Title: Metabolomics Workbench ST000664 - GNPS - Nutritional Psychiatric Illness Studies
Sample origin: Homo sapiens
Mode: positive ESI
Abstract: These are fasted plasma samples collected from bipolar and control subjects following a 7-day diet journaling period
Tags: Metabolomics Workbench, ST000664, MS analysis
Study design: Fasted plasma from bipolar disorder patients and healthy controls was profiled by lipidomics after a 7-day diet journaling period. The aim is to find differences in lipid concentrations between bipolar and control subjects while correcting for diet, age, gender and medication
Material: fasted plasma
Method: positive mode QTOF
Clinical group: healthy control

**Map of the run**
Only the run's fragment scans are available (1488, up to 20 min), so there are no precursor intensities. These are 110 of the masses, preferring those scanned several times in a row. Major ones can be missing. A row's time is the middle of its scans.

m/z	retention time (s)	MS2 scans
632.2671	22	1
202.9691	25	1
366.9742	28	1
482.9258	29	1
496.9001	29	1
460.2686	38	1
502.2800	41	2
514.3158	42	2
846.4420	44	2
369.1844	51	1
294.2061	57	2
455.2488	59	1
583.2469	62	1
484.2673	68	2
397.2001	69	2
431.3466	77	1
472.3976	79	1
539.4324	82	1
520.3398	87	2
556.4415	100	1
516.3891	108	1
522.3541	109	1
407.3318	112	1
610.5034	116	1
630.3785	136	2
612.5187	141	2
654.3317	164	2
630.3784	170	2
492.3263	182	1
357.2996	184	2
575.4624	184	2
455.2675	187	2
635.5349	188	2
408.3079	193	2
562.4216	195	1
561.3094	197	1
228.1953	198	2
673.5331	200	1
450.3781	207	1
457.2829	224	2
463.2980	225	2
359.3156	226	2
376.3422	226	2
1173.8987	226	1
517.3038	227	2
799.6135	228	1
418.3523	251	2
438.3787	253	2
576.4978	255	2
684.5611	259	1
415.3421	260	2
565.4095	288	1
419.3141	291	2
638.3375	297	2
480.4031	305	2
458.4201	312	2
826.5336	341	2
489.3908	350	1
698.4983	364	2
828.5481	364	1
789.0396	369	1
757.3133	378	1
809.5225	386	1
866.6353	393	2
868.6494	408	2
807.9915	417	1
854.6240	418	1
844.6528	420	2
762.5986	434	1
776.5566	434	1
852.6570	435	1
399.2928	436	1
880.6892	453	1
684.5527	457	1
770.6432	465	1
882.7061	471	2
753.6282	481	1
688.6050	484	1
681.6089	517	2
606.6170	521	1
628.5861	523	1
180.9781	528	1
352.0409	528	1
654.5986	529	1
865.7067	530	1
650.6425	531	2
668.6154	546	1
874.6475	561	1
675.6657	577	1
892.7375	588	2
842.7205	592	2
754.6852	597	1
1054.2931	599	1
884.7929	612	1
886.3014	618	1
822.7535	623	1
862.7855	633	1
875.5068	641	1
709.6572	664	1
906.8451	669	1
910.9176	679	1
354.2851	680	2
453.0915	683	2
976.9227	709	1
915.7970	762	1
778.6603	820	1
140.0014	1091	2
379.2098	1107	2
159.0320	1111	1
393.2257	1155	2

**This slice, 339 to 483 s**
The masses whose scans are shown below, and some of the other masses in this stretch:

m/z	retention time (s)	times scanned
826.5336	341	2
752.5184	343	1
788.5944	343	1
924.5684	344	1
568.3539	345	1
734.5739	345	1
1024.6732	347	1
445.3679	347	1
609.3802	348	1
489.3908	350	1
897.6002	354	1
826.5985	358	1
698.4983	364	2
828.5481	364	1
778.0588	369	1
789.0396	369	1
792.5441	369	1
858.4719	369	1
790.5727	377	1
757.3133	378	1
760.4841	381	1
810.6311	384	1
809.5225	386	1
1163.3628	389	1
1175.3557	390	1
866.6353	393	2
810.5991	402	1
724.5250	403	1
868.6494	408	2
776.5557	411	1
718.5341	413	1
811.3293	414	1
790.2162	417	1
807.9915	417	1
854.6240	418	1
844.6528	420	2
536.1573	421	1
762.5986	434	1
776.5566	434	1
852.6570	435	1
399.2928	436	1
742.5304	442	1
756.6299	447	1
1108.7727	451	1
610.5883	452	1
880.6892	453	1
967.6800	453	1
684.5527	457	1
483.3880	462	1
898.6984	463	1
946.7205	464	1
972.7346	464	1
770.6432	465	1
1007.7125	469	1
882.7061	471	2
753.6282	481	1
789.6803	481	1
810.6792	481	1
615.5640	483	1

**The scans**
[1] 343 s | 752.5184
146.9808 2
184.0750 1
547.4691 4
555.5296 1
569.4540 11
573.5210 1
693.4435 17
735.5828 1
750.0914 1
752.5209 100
Ion formula C40H76NNaO8P+; adduct and structure open.

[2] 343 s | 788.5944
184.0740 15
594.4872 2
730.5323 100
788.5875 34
Best ion formula, uncertain: C44H85NO8P+. What was isolated is the M+2 isotope of that ion.

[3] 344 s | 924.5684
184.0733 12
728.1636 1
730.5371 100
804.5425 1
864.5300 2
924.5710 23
Best ion formula, uncertain: C51H84NNaO10P+. This ion alone may not settle the call.

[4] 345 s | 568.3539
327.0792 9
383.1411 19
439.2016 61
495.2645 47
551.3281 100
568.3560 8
Ion C34H51NO4P+, likely [M+NH4]+ of C34H47O4P; structure open.
Ranked candidates for C34H47O4P [M+NH4]+: bis(2,4-ditert-butylphenyl) phenyl phosphate, CC(C)(C)c1ccc(OP(=O)(Oc2ccccc2)Oc2ccc(C(C)(C)C)cc2C(C)(C)C)c(C(C)(C)C)c1 0.22; CC(C)(C)c1ccc(OP(=O)(Oc2ccc(C(C)(C)C)cc2)Oc2ccc(C(C)(C)C)cc2C(C)(C)C)cc1 (in silico) 0.12; other 0.66
Fragment ions: 327.0792 C18H16O4P+; 383.1411 C22H24O4P+; 495.2645 C30H40O4P+ loss of C4H11N; 551.3281 C34H48O4P+ loss of NH3; 568.3560 C34H51NO4P+ (precursor)

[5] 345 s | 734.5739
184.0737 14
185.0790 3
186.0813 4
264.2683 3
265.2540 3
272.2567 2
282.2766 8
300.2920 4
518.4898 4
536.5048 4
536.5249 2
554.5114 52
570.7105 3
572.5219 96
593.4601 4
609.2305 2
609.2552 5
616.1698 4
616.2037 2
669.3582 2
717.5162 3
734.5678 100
Neutral losses: C6H10O5 to 572.5219, C6H12O6 to 554.5114. Formula: undetermined. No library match.

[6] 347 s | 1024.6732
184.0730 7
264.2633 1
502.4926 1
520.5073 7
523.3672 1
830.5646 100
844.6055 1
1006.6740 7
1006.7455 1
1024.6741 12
Ion C52H98NO18+, likely [M+H]+ of C52H97NO18; structure open. This scan alone may not settle the call.
Ranked candidates for C52H97NO18 [M+H]+: CCCCCCCCCCCCCC=CC(O)C(COC1OC(CO)C(OC2OC(CO)C(OC3OC(CO)C(O)C(O)C3O)C(O)C2O)C(O)C1O)NC(=O)CCCCCCCCCCCCCCC 0.25; CCCCCCCCCCCCCC=CC(O)C(COC1OC(COC2OC(COC3OC(CO)C(O)C(O)C3O)C(O)C(O)C2O)C(O)C(O)C1O)NC(=O)CCCCCCCCCCCCCCC 0.07; iGb3Cer d18:1/16:0, CCCCCCCCCCCCCC=CC(O)C(COC1OC(CO)C(OC2OC(CO)C(O)C(OC3OC(CO)C(O)C(O)C3O)C2O)C(O)C1O)NC(=O)CCCCCCCCCCCCCCC 0.04; CCCCCCCCCCCCCCCCCCCCCCCCCCCC=CC(O)C(COC1OC(CO)C(OC2OC(CO)C(OC3OC(CO)C(O)C(O)C3O)C(O)C2O)C(O)C1O)NC(C)=O 0.04; other 0.60
Fragment ions: 830.5646 C44H80NO13+; 1006.6740 C52H96NO17+ loss of H2O; 1024.6741 C52H98NO18+ (precursor)

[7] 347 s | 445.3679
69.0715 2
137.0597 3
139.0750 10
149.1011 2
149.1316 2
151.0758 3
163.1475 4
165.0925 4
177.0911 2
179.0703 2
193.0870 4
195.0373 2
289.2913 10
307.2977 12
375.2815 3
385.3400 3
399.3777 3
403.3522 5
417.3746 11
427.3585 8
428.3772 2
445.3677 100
Ion formula C29H49O3+; adduct and structure open.
Fragment ions: 137.0597 C8H9O2+; 139.0750 C8H11O2+; 151.0758 C9H11O2+; 163.1475 C12H19+; 165.0925 C10H13O2+; 177.0911 C11H13O2+; 179.0703 C10H11O3+; 193.0870 C11H13O3+; 289.2913 C21H37+; 417.3746 C28H49O2+ loss of CO; 427.3585 C29H47O2+ loss of H2O; 445.3677 C29H49O3+ (precursor)

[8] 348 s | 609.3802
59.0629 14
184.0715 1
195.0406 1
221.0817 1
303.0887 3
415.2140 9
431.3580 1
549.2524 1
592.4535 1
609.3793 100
Best ion formula, uncertain: C36H54N2O4P+. This ion alone may not settle the call.

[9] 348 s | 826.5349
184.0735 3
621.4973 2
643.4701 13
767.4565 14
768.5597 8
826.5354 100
Ion formula C46H78NNaO8P+; adduct and structure open.

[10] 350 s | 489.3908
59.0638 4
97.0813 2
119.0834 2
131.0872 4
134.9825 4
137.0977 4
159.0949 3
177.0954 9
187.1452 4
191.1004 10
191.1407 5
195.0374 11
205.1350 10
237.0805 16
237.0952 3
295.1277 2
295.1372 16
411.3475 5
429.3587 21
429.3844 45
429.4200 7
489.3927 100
Best ion formula, uncertain: C31H53O4+. This scan alone may not settle the call. Some main peaks are unassigned, so the spectrum may be mixed.

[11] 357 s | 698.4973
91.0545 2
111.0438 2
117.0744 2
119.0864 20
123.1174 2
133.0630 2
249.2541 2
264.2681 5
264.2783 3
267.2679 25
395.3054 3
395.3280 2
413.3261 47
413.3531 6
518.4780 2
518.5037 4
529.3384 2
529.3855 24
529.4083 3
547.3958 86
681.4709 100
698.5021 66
Best ion formula, uncertain: C42H68NO7+.
Ranked candidates for C42H64O7 [M+NH4]+: CCCCCCCCCCCCCCCCCC(=O)OCC(O)C1OC(c2ccc(C)c(C)c2)OC2COC(c3ccc(C)c(C)c3)OC21 0.23; other 0.77
Fragment ions: 119.0864 C9H11+; 264.2681 C18H34N+; 267.2679 C18H35O+; 413.3261 C24H45O5+; 681.4709 C42H65O7+ loss of NH3; 698.5021 C42H68NO7+ (precursor)

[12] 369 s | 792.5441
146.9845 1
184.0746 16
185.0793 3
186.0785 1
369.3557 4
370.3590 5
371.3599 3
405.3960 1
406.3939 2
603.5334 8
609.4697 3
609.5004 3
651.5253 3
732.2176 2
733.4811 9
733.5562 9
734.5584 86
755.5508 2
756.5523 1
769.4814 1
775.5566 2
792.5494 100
Best ion formula, uncertain: C43H80NNaO8P+.

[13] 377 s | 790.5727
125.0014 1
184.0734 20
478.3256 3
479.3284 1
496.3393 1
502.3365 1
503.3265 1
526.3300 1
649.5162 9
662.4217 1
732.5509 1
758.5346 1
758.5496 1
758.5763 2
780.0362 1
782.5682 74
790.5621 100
Best ion formula, uncertain: C46H81NO7P+.

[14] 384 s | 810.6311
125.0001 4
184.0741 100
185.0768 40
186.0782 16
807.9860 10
Level 4: C47H89NO7P+.
Fragment ions: 184.0741 C5H15NO4P+

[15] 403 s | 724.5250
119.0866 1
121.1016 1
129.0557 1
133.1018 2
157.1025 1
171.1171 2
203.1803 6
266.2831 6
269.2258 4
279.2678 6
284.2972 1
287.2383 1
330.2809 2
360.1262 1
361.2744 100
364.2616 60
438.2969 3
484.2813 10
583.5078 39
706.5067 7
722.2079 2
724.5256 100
Tentatively the lipid PE O-36:5 (C41H74NO7P, [M+H]+).
Fragment ions: 203.1803 C15H23+; 269.2258 C20H29+; 279.2678 C19H35O+; 361.2744 C23H37O3+; 364.2616 C18H39NO4P+; 484.2813 C25H43NO6P+; 583.5078 C39H67O3+; 724.5256 C41H75NO7P+ (precursor)

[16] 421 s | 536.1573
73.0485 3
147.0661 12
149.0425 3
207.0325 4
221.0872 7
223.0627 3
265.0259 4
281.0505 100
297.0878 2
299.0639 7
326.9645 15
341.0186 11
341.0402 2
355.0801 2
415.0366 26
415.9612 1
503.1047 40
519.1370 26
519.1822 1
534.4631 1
Likely siloxane background ion.

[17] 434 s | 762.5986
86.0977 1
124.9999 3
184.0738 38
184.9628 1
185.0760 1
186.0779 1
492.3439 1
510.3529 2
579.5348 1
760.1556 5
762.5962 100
PC 34:0, C42H84NO8P, [M+H]+; phosphatidylcholine by its class-specific fragments.
Fragment ions: 124.9999 C2H6O4P+; 184.0738 C5H15NO4P+; 762.5962 C42H85NO8P+ (precursor)

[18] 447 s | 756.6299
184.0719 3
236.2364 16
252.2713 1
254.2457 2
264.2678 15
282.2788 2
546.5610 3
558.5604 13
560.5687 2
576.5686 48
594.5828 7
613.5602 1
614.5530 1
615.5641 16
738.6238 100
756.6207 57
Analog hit: Hex2Cer 38:1;O2 | [M+H]+ | delta -162.0528 | -C6H10O5. Formula C44H85NO8, [M+H]+. The link is tentative.
Fragment ions: 236.2364 C16H30N+; 264.2678 C18H34N+

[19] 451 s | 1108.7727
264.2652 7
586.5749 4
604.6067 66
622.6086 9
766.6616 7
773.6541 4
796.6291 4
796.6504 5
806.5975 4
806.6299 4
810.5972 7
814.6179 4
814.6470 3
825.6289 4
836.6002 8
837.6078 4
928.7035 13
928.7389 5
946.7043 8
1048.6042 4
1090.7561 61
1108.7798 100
Ion formula C58H110NO18+; adduct and structure open.

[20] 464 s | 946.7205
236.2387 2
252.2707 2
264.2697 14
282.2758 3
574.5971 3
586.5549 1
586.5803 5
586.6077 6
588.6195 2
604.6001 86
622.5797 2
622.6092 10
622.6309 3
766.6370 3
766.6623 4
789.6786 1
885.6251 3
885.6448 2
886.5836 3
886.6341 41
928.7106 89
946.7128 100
Tentative: Hex2Cer 18:1;O2/22:0 (C52H99NO13, [M+H]+). Double-bond positions are not determined.
Fragment ions: 236.2387 C16H30N+; 252.2707 C17H34N+; 264.2697 C18H34N+; 574.5971 C39H76NO+; 766.6370 C49H84NO5+; 928.7106 C52H98NO12+ loss of H2O; 946.7128 C52H100NO13+ (precursor)

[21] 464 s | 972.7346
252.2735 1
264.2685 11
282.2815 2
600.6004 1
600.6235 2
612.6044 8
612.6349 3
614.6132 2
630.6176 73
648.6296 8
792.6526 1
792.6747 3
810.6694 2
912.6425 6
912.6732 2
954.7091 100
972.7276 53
Level 4: C54H101NO13 | [M+H]+.
Fragment ions: 264.2685 C18H34N+; 630.6176 C42H80NO2+; 648.6296 C42H82NO3+; 954.7091 C54H98O13+•; 972.7276 C54H102NO13+ (precursor)

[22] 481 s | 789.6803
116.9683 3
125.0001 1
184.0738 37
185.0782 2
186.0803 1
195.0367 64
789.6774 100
SM 40:0;O2, C45H93N2O6P, [M+H]+; sphingomyelin by its class-specific fragments.
Fragment ions: 184.0738 C5H15NO4P+

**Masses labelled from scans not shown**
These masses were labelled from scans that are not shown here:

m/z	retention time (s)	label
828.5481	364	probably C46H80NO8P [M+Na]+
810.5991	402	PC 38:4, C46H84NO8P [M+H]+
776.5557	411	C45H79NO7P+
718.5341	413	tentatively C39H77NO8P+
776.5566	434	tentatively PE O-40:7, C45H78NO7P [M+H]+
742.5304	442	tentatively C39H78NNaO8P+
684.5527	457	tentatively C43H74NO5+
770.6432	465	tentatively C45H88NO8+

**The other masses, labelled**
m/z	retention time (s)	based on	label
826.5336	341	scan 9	probably C46H78NNaO8P+
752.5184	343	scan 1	probably C40H76NNaO8P+
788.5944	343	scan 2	perhaps an isotope peak of C44H85NO8P+
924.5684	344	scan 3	tentatively C51H84NNaO10P+
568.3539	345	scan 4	probably C34H47O4P [M+NH4]+
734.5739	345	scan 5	unknown
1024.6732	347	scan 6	probably C52H97NO18 [M+H]+
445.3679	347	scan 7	C29H49O3+
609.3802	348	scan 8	tentatively C36H54N2O4P+
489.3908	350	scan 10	tentatively C31H53O4+ (the spectrum may be mixed)
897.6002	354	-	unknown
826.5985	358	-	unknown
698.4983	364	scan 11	tentatively C42H68NO7+
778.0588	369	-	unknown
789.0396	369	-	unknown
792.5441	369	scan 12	tentatively C43H80NNaO8P+
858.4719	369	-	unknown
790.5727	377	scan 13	tentatively C46H81NO7P+
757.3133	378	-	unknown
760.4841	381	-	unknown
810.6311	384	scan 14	C47H89NO7P+
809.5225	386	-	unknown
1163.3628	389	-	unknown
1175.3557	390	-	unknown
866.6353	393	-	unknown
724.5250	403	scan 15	tentatively PE O-36:5, C41H74NO7P [M+H]+
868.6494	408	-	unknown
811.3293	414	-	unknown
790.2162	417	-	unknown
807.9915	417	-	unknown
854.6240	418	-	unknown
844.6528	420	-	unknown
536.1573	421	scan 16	probably a siloxane background ion
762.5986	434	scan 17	PC 34:0, C42H84NO8P [M+H]+
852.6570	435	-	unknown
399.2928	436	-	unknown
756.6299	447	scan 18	probably C44H85NO8 [M+H]+
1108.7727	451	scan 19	probably C58H110NO18+
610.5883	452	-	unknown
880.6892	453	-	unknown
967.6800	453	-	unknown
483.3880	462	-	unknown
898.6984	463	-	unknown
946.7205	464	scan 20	tentatively Hex2Cer 18:1;O2/22:0 or an isomer, C52H99NO13 [M+H]+
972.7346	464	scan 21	probably C54H101NO13 [M+H]+
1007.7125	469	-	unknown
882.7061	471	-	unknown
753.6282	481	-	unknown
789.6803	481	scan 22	SM 40:0;O2, C45H93N2O6P [M+H]+
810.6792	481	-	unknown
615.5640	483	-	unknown